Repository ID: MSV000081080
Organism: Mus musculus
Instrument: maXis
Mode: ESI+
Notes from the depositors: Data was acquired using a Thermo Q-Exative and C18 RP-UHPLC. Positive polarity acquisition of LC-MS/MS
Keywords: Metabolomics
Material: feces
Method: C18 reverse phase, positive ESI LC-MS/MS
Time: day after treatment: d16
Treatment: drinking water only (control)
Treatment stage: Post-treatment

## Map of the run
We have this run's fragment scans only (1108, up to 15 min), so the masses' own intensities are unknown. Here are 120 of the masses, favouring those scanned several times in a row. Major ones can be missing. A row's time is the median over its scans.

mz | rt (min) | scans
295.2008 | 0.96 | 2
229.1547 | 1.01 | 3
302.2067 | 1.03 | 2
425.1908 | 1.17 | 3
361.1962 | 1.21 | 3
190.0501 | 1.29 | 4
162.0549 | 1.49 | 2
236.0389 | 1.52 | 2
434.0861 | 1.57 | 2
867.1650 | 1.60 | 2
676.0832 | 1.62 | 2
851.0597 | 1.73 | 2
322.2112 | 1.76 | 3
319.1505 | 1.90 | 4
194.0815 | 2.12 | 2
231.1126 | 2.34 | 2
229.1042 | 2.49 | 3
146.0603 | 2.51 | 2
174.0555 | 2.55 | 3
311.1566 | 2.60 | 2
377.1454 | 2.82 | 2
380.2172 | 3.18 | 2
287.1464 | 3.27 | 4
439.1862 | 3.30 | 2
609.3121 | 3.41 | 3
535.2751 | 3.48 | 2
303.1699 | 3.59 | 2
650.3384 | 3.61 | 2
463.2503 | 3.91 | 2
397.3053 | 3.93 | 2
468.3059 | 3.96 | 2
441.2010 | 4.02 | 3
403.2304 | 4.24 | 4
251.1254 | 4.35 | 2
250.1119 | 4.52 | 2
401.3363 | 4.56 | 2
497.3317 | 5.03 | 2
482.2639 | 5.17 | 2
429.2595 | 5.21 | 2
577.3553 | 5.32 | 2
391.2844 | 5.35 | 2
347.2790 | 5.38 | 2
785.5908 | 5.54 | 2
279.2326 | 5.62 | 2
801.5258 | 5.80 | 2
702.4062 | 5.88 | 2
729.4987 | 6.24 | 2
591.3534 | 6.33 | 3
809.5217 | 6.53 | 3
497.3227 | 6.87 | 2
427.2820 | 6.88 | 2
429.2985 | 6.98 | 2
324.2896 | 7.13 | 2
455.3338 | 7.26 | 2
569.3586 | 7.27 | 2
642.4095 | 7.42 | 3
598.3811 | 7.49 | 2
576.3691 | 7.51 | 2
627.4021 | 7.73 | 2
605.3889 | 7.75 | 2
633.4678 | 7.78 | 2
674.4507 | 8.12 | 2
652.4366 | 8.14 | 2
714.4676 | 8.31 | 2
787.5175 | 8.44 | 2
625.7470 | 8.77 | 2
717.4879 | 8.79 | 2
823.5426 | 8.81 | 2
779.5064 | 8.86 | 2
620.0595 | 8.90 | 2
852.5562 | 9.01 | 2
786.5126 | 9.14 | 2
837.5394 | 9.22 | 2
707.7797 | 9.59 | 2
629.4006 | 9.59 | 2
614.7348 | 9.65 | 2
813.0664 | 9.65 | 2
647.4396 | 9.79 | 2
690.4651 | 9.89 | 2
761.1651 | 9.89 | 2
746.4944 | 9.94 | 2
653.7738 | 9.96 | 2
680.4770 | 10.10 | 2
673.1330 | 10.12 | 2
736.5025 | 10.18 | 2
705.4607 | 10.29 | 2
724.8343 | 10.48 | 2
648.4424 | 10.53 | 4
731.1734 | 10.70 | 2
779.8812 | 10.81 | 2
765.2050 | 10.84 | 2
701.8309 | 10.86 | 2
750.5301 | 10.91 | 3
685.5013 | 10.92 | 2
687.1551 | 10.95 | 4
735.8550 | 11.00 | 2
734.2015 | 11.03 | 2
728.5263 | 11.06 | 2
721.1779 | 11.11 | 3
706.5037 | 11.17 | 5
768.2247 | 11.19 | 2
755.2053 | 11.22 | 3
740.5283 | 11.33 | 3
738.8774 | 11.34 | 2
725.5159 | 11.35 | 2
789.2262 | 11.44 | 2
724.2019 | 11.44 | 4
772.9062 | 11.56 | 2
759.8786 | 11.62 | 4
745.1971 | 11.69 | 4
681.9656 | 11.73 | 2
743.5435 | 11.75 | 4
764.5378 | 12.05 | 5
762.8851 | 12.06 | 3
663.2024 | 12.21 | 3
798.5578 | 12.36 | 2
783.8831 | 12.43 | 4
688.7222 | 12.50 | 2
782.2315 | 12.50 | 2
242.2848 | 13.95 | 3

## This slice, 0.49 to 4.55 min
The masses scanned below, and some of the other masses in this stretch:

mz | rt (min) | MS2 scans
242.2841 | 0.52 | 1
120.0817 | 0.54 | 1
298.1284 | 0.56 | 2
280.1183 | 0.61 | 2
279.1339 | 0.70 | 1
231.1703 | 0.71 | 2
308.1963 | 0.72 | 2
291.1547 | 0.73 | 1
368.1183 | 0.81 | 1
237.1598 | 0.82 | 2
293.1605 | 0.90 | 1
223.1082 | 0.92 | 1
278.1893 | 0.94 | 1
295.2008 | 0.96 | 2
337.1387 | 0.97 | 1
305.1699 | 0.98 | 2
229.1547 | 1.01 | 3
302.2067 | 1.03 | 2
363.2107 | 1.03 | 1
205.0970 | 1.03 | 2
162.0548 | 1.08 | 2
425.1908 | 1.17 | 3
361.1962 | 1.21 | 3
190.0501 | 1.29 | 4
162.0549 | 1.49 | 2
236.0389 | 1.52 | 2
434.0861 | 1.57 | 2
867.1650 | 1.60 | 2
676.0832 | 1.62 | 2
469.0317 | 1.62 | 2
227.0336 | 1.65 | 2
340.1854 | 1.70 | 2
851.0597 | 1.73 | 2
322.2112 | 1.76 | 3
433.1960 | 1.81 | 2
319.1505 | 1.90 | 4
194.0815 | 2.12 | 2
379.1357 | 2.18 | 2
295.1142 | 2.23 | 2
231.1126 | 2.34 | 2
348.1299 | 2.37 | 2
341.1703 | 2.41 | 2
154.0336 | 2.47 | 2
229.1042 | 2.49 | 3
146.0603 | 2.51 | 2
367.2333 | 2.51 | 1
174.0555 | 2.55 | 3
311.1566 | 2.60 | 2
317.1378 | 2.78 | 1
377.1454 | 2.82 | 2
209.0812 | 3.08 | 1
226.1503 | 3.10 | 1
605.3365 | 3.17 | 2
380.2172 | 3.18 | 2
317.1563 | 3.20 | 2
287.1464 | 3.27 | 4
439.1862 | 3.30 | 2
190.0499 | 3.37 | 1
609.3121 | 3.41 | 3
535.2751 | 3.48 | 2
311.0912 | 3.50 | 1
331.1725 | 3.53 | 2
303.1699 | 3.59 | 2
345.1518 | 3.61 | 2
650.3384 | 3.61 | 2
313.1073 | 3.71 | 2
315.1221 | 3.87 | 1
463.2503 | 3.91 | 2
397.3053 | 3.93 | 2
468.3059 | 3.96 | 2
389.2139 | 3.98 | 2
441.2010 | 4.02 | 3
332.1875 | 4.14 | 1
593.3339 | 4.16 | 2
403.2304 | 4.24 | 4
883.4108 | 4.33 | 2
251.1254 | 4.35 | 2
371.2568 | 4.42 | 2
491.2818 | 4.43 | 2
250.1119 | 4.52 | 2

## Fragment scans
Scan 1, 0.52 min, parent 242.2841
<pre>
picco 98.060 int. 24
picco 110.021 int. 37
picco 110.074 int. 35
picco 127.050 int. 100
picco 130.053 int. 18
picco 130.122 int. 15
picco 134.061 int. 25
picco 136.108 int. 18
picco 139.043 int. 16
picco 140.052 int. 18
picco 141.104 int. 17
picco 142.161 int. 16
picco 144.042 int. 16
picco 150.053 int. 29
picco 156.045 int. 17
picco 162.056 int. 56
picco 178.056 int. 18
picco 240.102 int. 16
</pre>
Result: Tentative composition C16H36N+. Some main peaks are unassigned, so the spectrum may be mixed.

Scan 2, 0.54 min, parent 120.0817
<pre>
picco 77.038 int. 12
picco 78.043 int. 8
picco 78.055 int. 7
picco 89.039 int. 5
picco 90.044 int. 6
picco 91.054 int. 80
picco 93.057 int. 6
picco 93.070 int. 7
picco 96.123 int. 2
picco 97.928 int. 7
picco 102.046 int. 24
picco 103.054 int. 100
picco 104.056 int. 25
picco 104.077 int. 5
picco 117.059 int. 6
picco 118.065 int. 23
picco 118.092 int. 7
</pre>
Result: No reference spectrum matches. Formula: undetermined. Mass differences fit NH3 to 103.054. Fragments with one fitting formula: 118.065 C8H8N+, 103.054 C8H7+, 93.070 C7H9+, 91.054 C7H7+, 89.039 C7H5+, 77.038 C6H5+.

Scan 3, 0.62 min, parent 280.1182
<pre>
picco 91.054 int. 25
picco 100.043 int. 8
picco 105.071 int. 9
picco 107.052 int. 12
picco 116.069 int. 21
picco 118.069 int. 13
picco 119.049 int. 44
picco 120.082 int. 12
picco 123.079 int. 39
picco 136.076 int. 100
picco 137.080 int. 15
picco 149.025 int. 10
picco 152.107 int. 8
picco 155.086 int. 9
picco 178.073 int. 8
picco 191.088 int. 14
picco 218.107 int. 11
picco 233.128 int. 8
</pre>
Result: Ion C14H18NO5+, likely [M+H]+ of C14H17NO5; structure open. A better scan would help confirm this.
Peaks:
91.054 C7H7+
119.049 C8H7O+
136.076 C8H10NO+
152.107 C9H14NO+
155.086 C12H11+

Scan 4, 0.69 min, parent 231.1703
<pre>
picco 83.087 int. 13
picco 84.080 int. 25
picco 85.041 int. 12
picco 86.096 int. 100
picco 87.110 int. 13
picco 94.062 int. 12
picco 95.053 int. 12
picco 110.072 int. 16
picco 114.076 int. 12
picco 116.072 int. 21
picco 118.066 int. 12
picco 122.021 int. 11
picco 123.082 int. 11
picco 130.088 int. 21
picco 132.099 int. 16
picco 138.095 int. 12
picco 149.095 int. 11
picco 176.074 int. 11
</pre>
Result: Tentative composition C11H23N2O3+.

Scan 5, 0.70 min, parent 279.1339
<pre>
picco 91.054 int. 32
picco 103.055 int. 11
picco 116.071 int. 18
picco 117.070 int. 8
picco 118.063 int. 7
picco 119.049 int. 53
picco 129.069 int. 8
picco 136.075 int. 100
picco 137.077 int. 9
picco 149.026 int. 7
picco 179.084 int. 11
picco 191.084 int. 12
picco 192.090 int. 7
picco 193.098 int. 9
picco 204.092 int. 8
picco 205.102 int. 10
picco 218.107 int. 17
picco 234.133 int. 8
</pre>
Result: Ion C14H19N2O4+, likely [M+H]+ of C14H18N2O4; structure open.
Peaks:
91.054 C7H7+
116.071 C5H10NO2+
117.070 C9H9+
119.049 C8H7O+
129.069 C10H9+
136.075 C8H10NO+
193.098 C10H13N2O2+ loss of C4H6O2

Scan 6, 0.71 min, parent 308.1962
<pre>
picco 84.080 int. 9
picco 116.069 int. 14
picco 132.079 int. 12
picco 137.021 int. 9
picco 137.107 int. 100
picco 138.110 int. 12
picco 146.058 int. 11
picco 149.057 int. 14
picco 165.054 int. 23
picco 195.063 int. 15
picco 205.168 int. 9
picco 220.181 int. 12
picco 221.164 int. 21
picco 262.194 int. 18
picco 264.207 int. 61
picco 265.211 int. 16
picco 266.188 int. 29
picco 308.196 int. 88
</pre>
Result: Ion C16H26N3O3+, likely [M+H]+ of C16H25N3O3; structure open.
Peaks:
84.080 C5H10N+
137.107 C8H13N2+
165.054 C9H9O3+
195.063 C8H9N3O3+•
220.181 C13H22N3+ loss of C3H4O3
221.164 C13H21N2O+ loss of C3H5NO2
264.207 C15H26N3O+ loss of CO2
308.196 precursor

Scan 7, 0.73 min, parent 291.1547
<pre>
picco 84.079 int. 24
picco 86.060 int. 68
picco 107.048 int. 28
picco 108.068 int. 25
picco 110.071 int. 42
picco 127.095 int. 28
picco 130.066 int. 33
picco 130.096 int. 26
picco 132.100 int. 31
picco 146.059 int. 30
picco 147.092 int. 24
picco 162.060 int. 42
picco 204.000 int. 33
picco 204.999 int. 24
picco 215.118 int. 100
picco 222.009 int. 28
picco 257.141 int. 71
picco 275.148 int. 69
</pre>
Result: Tentative composition C12H23N2O6+. The call may need more than this one scan. Some main peaks are unassigned, so the spectrum may be mixed.

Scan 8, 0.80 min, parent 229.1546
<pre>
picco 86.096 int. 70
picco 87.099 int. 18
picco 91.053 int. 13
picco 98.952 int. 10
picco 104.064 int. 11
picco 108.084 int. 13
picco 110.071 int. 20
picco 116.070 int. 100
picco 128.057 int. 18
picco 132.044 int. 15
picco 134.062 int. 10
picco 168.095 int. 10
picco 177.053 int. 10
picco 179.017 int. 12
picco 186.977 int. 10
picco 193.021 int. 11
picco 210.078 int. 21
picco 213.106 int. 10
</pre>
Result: Ion C11H21N2O3+, likely [M+H]+ of C11H20N2O3; structure open.
Ranked candidates for C11H20N2O3 [M+H]+:
H-Ile-Pro-OH, CCC(C)C(N)C(=O)N1CCCC1C(=O)O: 15%
something else: 85%
Peaks:
86.096 C5H12N+
91.053 C7H7+
116.070 C5H10NO2+

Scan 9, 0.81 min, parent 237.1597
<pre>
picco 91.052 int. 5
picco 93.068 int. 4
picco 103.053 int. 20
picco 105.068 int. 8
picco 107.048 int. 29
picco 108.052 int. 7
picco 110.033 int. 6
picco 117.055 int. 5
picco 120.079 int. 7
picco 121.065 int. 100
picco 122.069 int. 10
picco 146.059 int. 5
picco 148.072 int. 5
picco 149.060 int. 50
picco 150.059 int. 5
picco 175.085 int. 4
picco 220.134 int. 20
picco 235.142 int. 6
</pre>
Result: Ion C13H21N2O2+, likely [M+H]+ of C13H20N2O2; structure open. A better scan would help confirm this.
Peaks:
103.053 C8H7+
107.048 C7H7O+
121.065 C8H9O+
149.060 C9H9O2+ loss of C4H12N2
220.134 C13H18NO2+ loss of NH3

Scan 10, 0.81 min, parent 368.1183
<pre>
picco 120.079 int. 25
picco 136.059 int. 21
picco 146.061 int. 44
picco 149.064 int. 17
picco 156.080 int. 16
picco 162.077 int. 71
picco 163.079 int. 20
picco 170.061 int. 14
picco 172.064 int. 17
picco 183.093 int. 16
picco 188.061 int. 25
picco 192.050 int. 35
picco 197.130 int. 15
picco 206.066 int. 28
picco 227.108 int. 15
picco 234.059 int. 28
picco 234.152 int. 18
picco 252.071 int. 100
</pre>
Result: Ion C14H18N5O7+, likely [M+H]+ of C14H17N5O7; structure open. A better scan would help confirm this.
Peaks:
136.059 C4H10NO4+
146.061 C9H8NO+
156.080 C11H10N+
162.077 C7H8N5+
172.064 C10H8N2O+•
192.050 C6H10NO6+
206.066 C7H12NO6+
234.059 C6H10N4O6+•
252.071 C9H10N5O4+

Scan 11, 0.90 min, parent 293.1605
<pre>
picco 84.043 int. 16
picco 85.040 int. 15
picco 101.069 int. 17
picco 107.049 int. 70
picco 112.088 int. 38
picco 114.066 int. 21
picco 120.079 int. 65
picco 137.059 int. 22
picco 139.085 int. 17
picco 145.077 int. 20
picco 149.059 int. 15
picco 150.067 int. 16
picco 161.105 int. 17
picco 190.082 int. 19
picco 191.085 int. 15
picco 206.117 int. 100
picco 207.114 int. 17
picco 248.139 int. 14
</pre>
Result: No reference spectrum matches. Formula: undetermined. Mass differences fit CH3NO to 248.139. Fragments with one fitting formula: 114.066 C4H8N3O+.

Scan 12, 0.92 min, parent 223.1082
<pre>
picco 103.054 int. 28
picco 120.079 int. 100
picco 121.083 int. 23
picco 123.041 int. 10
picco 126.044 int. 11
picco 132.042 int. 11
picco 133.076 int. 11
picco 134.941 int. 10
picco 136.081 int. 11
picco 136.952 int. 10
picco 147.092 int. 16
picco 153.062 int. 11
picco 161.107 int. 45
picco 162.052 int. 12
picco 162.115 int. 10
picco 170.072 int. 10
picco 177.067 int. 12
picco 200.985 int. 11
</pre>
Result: Tentative composition C11H15N2O3+.
Peaks:
103.054 C8H7+
133.076 C8H9N2+ loss of C3H6O3
147.092 C9H11N2+ loss of C2H4O3
161.107 C10H13N2+ loss of CH2O3
162.115 C10H14N2+•

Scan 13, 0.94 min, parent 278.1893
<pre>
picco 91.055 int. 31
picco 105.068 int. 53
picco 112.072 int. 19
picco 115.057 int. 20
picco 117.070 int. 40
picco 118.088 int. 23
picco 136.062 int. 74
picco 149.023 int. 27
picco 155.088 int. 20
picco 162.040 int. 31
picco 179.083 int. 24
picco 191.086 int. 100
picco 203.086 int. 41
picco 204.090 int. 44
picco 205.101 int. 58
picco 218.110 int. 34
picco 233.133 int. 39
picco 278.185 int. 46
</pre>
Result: Tentative composition C20H24N+. Some main peaks are unassigned, so the spectrum may be mixed.

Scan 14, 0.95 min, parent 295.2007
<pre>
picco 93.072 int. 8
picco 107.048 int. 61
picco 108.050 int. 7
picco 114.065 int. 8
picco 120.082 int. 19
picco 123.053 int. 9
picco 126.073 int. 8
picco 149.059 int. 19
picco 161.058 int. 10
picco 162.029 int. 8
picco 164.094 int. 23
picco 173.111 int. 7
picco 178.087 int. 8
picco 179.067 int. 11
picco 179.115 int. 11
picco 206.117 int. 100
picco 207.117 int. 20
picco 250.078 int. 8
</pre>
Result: Tentative composition C16H27N2O3+.
Peaks:
107.048 C7H7O+
149.059 C9H9O2+
164.094 C9H12N2O+•
206.117 C12H16NO2+ loss of C4H11NO

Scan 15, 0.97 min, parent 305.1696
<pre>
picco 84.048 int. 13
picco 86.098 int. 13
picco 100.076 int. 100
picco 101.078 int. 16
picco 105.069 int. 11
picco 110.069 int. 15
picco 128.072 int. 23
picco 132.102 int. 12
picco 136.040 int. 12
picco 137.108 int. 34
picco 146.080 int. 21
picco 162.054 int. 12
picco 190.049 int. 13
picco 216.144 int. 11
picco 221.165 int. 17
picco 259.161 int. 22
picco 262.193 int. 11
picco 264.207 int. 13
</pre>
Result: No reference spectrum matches. Formula: undetermined. Fragments with one fitting formula: 146.080 C6H12NO3+, 132.102 C6H14NO2+, 105.069 C8H9+, 100.076 C5H10NO+.

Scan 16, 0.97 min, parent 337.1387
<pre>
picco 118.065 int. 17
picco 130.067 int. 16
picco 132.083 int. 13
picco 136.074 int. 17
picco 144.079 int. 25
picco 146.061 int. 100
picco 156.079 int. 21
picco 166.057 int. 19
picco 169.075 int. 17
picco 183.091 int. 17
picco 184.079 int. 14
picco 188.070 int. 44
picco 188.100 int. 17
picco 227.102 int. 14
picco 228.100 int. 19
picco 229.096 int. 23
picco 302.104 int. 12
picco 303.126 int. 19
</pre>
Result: Composition C16H21N2O6+; not identified further.

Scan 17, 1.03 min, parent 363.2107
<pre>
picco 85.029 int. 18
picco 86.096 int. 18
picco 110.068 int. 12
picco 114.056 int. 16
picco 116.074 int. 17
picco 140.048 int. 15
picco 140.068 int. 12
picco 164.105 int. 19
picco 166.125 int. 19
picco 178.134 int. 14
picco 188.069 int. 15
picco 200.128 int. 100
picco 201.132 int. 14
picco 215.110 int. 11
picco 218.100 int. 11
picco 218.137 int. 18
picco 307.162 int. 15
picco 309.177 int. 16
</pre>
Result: Tentative composition C16H31N2O7+. A better scan would help confirm this.
Peaks:
86.096 C5H12N+
114.056 C5H8NO2+
140.048 C7H8O3+•
188.069 C11H10NO2+
200.128 C10H18NO3+
218.137 C10H20NO4+

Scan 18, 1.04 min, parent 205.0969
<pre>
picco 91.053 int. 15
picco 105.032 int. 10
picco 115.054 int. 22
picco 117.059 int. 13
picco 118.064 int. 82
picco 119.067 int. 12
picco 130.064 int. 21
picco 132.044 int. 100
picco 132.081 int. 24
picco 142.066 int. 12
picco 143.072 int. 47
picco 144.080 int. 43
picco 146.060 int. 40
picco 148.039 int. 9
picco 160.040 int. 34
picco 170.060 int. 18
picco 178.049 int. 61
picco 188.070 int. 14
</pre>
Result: Ion C11H13N2O2+, likely [M+H]+ of C11H12N2O2; structure open.
Ranked candidates for C11H12N2O2 [M+H]+:
Tryptophan, NC(Cc1c[nH]c2ccccc12)C(=O)O: 14%
something else: 86%
Peaks:
115.054 C9H7+ loss of C2H6N2O2
118.064 C8H8N+ loss of C3H5NO2
132.044 C8H6NO+ loss of C3H7NO
132.081 C9H10N+ loss of C2H3NO2
142.066 C10H8N+ loss of CH5NO2
143.072 C10H9N+•
144.080 C10H10N+ loss of CH3NO2
146.060 C9H8NO+ loss of C2H5NO
148.039 C8H6NO2+ loss of C3H7N
160.040 C9H6NO2+ loss of C2H7N
170.060 C11H8NO+ loss of H2O + NH3
188.070 C11H10NO2+ loss of NH3

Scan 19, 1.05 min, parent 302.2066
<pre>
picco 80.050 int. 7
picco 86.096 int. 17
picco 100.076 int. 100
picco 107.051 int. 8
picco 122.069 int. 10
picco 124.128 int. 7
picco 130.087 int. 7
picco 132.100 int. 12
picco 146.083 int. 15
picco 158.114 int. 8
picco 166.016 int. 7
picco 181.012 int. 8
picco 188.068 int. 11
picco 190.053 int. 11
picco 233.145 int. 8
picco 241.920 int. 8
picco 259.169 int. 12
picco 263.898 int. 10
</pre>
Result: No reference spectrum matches. Formula: undetermined. Fragments with one fitting formula: 100.076 C5H10NO+, 86.096 C5H12N+.

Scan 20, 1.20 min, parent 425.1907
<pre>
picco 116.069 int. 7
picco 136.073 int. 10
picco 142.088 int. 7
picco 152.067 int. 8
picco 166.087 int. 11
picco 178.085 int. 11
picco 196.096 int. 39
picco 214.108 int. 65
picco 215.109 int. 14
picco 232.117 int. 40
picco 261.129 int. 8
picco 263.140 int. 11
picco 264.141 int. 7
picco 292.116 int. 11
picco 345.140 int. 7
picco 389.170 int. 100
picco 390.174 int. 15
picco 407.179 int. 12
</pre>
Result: Ion C20H29N2O8+, likely [M+H]+ of C20H28N2O8; structure open.
Ranked candidates for C20H28N2O8 [M+H]+:
O=C(O)C(Cc1ccccc1)NC(=O)C1CCCN1CC(=O)C(O)C(O)C(O)CO (in silico): 18%
O=C(O)C(Cc1ccccc1)NC(=O)C1CCCN1CC1(O)OC(CO)C(O)C1O (in silico): 6%
something else: 76%
Peaks:
166.087 C9H12NO2+
178.085 C10H12NO2+
196.096 C10H14NO3+
214.108 C10H16NO4+
232.117 C10H18NO5+
292.116 C15H18NO5+
389.170 C20H25N2O6+ loss of 2 H2O

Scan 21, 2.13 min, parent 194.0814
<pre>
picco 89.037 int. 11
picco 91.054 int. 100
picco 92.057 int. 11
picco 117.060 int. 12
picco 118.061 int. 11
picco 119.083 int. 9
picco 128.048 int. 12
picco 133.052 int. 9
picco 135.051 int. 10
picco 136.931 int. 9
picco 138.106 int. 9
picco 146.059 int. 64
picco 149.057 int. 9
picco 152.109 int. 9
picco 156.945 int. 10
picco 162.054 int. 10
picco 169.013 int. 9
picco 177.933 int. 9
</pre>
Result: Composition C10H12NO3+; not identified further.
Peaks:
91.054 C7H7+
146.059 C9H8NO+ loss of CH4O2
162.054 C9H8NO2+ loss of CH4O

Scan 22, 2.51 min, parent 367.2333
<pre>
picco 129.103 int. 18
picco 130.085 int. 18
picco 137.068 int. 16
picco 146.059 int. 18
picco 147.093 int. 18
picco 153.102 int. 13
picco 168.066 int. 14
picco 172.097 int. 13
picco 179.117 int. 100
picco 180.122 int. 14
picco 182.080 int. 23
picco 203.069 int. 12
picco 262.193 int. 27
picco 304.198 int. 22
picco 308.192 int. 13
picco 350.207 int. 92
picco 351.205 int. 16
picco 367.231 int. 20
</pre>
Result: Tentative composition C18H31N4O4+.
Peaks:
146.059 C9H8NO+
153.102 C8H13N2O+
168.066 C8H10NO3+
172.097 C8H14NO3+
179.117 C10H15N2O+
182.080 C9H12NO3+
350.207 C18H28N3O4+ loss of NH3
367.231 precursor

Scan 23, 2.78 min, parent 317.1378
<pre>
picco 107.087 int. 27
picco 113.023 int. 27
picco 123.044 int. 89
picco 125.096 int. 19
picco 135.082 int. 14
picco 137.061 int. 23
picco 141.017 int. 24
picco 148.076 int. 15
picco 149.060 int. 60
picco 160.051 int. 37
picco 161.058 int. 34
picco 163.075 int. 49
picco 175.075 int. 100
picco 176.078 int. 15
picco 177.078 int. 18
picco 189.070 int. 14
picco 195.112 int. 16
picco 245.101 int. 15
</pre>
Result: Composition C18H21O5+; not identified further.
Peaks:
113.023 C5H5O3+
123.044 C7H7O2+
125.096 C8H13O+
141.017 C6H5O4+
149.060 C9H9O2+
160.051 C10H8O2+•
163.075 C10H11O2+
175.075 C11H11O2+
189.070 C15H9+

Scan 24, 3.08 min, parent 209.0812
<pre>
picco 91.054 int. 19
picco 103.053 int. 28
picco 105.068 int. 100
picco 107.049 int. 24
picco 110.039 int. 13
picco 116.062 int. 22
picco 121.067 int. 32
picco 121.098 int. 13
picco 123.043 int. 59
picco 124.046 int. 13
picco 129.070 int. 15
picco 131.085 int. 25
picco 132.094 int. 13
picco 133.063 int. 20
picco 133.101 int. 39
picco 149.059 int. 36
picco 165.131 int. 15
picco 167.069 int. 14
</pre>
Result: Tentative composition C11H13O4+.

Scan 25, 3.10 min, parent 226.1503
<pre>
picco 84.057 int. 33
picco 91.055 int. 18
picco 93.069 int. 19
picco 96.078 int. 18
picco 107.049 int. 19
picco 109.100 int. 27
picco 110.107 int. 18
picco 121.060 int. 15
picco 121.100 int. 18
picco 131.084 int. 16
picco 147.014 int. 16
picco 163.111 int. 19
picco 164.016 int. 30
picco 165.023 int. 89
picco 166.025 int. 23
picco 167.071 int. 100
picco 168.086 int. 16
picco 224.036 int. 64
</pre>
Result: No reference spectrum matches. Formula: undetermined.

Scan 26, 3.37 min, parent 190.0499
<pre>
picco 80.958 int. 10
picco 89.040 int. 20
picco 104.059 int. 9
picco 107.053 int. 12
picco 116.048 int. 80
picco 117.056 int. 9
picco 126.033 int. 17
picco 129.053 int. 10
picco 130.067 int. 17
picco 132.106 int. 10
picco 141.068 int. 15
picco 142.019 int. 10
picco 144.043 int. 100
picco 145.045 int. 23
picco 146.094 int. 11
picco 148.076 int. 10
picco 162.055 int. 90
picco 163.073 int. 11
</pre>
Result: Composition C10H8NO3+; not identified further.

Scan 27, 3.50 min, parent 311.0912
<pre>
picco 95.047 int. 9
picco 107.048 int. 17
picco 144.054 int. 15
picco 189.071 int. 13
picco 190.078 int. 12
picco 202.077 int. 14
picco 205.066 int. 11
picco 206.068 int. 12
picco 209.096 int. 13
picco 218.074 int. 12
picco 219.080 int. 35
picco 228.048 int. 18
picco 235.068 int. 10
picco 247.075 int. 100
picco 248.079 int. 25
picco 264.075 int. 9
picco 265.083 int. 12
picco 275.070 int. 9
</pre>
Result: Composition C18H15O5+; not identified further.
Peaks:
107.048 C7H7O+
190.078 C15H10+•
202.077 C16H10+•
209.096 C15H13O+
219.080 C16H11O+ loss of C2H4O4
247.075 C17H11O2+ loss of CH2O2 + H2O
275.070 C18H11O3+ loss of 2 H2O

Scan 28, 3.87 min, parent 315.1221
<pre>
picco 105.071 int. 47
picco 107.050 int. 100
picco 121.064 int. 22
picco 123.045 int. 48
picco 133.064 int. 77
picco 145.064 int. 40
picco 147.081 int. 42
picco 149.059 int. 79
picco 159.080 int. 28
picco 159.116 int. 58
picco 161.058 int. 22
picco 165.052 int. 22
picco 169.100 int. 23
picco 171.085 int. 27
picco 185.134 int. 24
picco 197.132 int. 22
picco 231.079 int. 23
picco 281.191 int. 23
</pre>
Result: Composition C18H19O5+; not identified further.
Ranked candidates for C18H18O5 [M+H]+:
6-Hydroxyenterolactone, O=C1OCC(Cc2cccc(O)c2)C1Cc1cc(O)ccc1O: 10%
7-Hydroxyenterolactone, O=C1OCC(Cc2cccc(O)c2)C1C(O)c1cccc(O)c1: 8%
5-Hydroxyenterolactone, O=C1OCC(Cc2cccc(O)c2)C1Cc1cc(O)cc(O)c1: 6%
6'-Hydroxyenterolactone, O=C1OCC(Cc2cc(O)ccc2O)C1Cc1cccc(O)c1: 6%
2'-Hydroxyenterolactone, O=C1OCC(Cc2cccc(O)c2O)C1Cc1cccc(O)c1: 5%
something else: 65%
Peaks:
105.071 C8H9+
107.050 C7H7O+
121.064 C8H9O+
123.045 C7H7O2+
133.064 C9H9O+
145.064 C10H9O+
147.081 C10H11O+
149.059 C9H9O2+
159.080 C11H11O+
169.100 C13H13+
197.132 C15H17+

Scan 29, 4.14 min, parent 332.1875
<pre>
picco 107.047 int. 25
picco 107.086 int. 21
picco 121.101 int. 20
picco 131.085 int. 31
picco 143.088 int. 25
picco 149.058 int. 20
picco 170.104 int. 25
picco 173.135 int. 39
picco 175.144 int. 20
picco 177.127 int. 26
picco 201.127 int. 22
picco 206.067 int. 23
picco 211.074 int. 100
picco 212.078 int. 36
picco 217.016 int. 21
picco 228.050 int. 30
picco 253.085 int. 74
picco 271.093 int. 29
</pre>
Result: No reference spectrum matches. Formula: undetermined. Fragments with one fitting formula: 131.085 C10H11+, 121.101 C9H13+, 107.086 C8H11+.

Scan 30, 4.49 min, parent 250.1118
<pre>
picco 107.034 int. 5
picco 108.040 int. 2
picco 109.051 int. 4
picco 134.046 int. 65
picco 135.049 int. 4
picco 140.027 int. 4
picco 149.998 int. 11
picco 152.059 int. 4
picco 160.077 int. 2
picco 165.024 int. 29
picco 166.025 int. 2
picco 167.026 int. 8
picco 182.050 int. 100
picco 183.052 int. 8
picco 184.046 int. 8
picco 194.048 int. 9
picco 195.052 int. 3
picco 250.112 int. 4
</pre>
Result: Tentative composition C11H16N5S+. A better scan would help confirm this.

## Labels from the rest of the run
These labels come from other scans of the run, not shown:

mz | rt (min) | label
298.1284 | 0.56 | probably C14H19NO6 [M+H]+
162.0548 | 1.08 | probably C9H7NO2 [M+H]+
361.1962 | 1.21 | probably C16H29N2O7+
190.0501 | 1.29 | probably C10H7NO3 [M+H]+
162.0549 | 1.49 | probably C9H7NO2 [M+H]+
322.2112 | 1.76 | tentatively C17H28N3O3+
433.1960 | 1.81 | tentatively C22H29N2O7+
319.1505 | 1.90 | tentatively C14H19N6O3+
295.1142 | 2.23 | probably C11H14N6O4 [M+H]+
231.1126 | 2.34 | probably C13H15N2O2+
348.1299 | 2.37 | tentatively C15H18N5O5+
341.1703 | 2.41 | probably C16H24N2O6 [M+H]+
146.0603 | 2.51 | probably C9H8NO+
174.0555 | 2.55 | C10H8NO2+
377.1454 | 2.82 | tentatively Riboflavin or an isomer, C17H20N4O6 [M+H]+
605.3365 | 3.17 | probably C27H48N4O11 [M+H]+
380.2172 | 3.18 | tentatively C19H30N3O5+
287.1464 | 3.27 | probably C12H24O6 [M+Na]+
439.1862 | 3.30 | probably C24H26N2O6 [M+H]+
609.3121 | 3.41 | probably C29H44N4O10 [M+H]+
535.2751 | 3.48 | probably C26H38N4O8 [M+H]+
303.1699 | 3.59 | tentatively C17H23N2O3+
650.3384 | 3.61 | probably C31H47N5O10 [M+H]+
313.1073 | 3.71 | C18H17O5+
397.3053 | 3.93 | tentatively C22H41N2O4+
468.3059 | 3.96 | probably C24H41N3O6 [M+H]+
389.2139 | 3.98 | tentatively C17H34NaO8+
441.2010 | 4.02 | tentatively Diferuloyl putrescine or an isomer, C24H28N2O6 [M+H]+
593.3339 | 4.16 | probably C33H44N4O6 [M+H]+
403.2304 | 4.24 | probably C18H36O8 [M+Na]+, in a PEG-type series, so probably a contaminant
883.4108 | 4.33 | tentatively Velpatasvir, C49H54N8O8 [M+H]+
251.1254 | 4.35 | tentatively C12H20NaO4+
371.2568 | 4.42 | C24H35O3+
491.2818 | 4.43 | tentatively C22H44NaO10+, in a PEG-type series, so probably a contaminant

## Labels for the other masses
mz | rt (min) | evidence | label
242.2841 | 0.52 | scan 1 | tentatively C16H36N+ (the spectrum may be mixed)
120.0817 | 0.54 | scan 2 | no label
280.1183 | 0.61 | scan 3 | probably C14H17NO5 [M+H]+
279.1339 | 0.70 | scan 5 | probably C14H18N2O4 [M+H]+
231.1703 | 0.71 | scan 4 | tentatively C11H23N2O3+
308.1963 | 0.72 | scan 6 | probably C16H25N3O3 [M+H]+
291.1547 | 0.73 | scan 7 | tentatively C12H23N2O6+ (the spectrum may be mixed)
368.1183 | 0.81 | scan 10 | probably C14H17N5O7 [M+H]+
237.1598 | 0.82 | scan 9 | probably C13H20N2O2 [M+H]+
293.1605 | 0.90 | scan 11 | no label
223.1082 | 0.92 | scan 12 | tentatively C11H15N2O3+
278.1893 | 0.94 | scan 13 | tentatively C20H24N+ (the spectrum may be mixed)
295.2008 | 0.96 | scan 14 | tentatively C16H27N2O3+
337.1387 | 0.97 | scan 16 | probably C16H21N2O6+
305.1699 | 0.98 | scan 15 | no label
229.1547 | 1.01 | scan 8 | probably C11H20N2O3 [M+H]+
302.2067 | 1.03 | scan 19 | no label
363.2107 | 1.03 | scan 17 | tentatively C16H31N2O7+
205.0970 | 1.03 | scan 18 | probably C11H12N2O2 [M+H]+
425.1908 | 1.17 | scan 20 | probably C20H28N2O8 [M+H]+
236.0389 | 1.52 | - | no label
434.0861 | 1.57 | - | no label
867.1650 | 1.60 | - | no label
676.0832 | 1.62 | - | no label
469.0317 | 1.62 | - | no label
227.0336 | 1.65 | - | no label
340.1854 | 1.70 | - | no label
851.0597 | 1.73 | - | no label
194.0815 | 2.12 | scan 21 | C10H12NO3+
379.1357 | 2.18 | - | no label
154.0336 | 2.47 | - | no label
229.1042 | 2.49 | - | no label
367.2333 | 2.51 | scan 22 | tentatively C18H31N4O4+
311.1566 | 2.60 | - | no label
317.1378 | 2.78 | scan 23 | C18H21O5+
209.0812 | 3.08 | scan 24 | tentatively C11H13O4+
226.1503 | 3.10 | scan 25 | no label
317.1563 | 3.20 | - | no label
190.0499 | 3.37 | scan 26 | probably C10H8NO3+
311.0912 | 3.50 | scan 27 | C18H15O5+
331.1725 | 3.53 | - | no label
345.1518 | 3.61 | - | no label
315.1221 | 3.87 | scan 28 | C18H19O5+
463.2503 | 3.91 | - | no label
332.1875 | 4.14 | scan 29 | no label
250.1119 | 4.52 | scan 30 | tentatively C11H16N5S+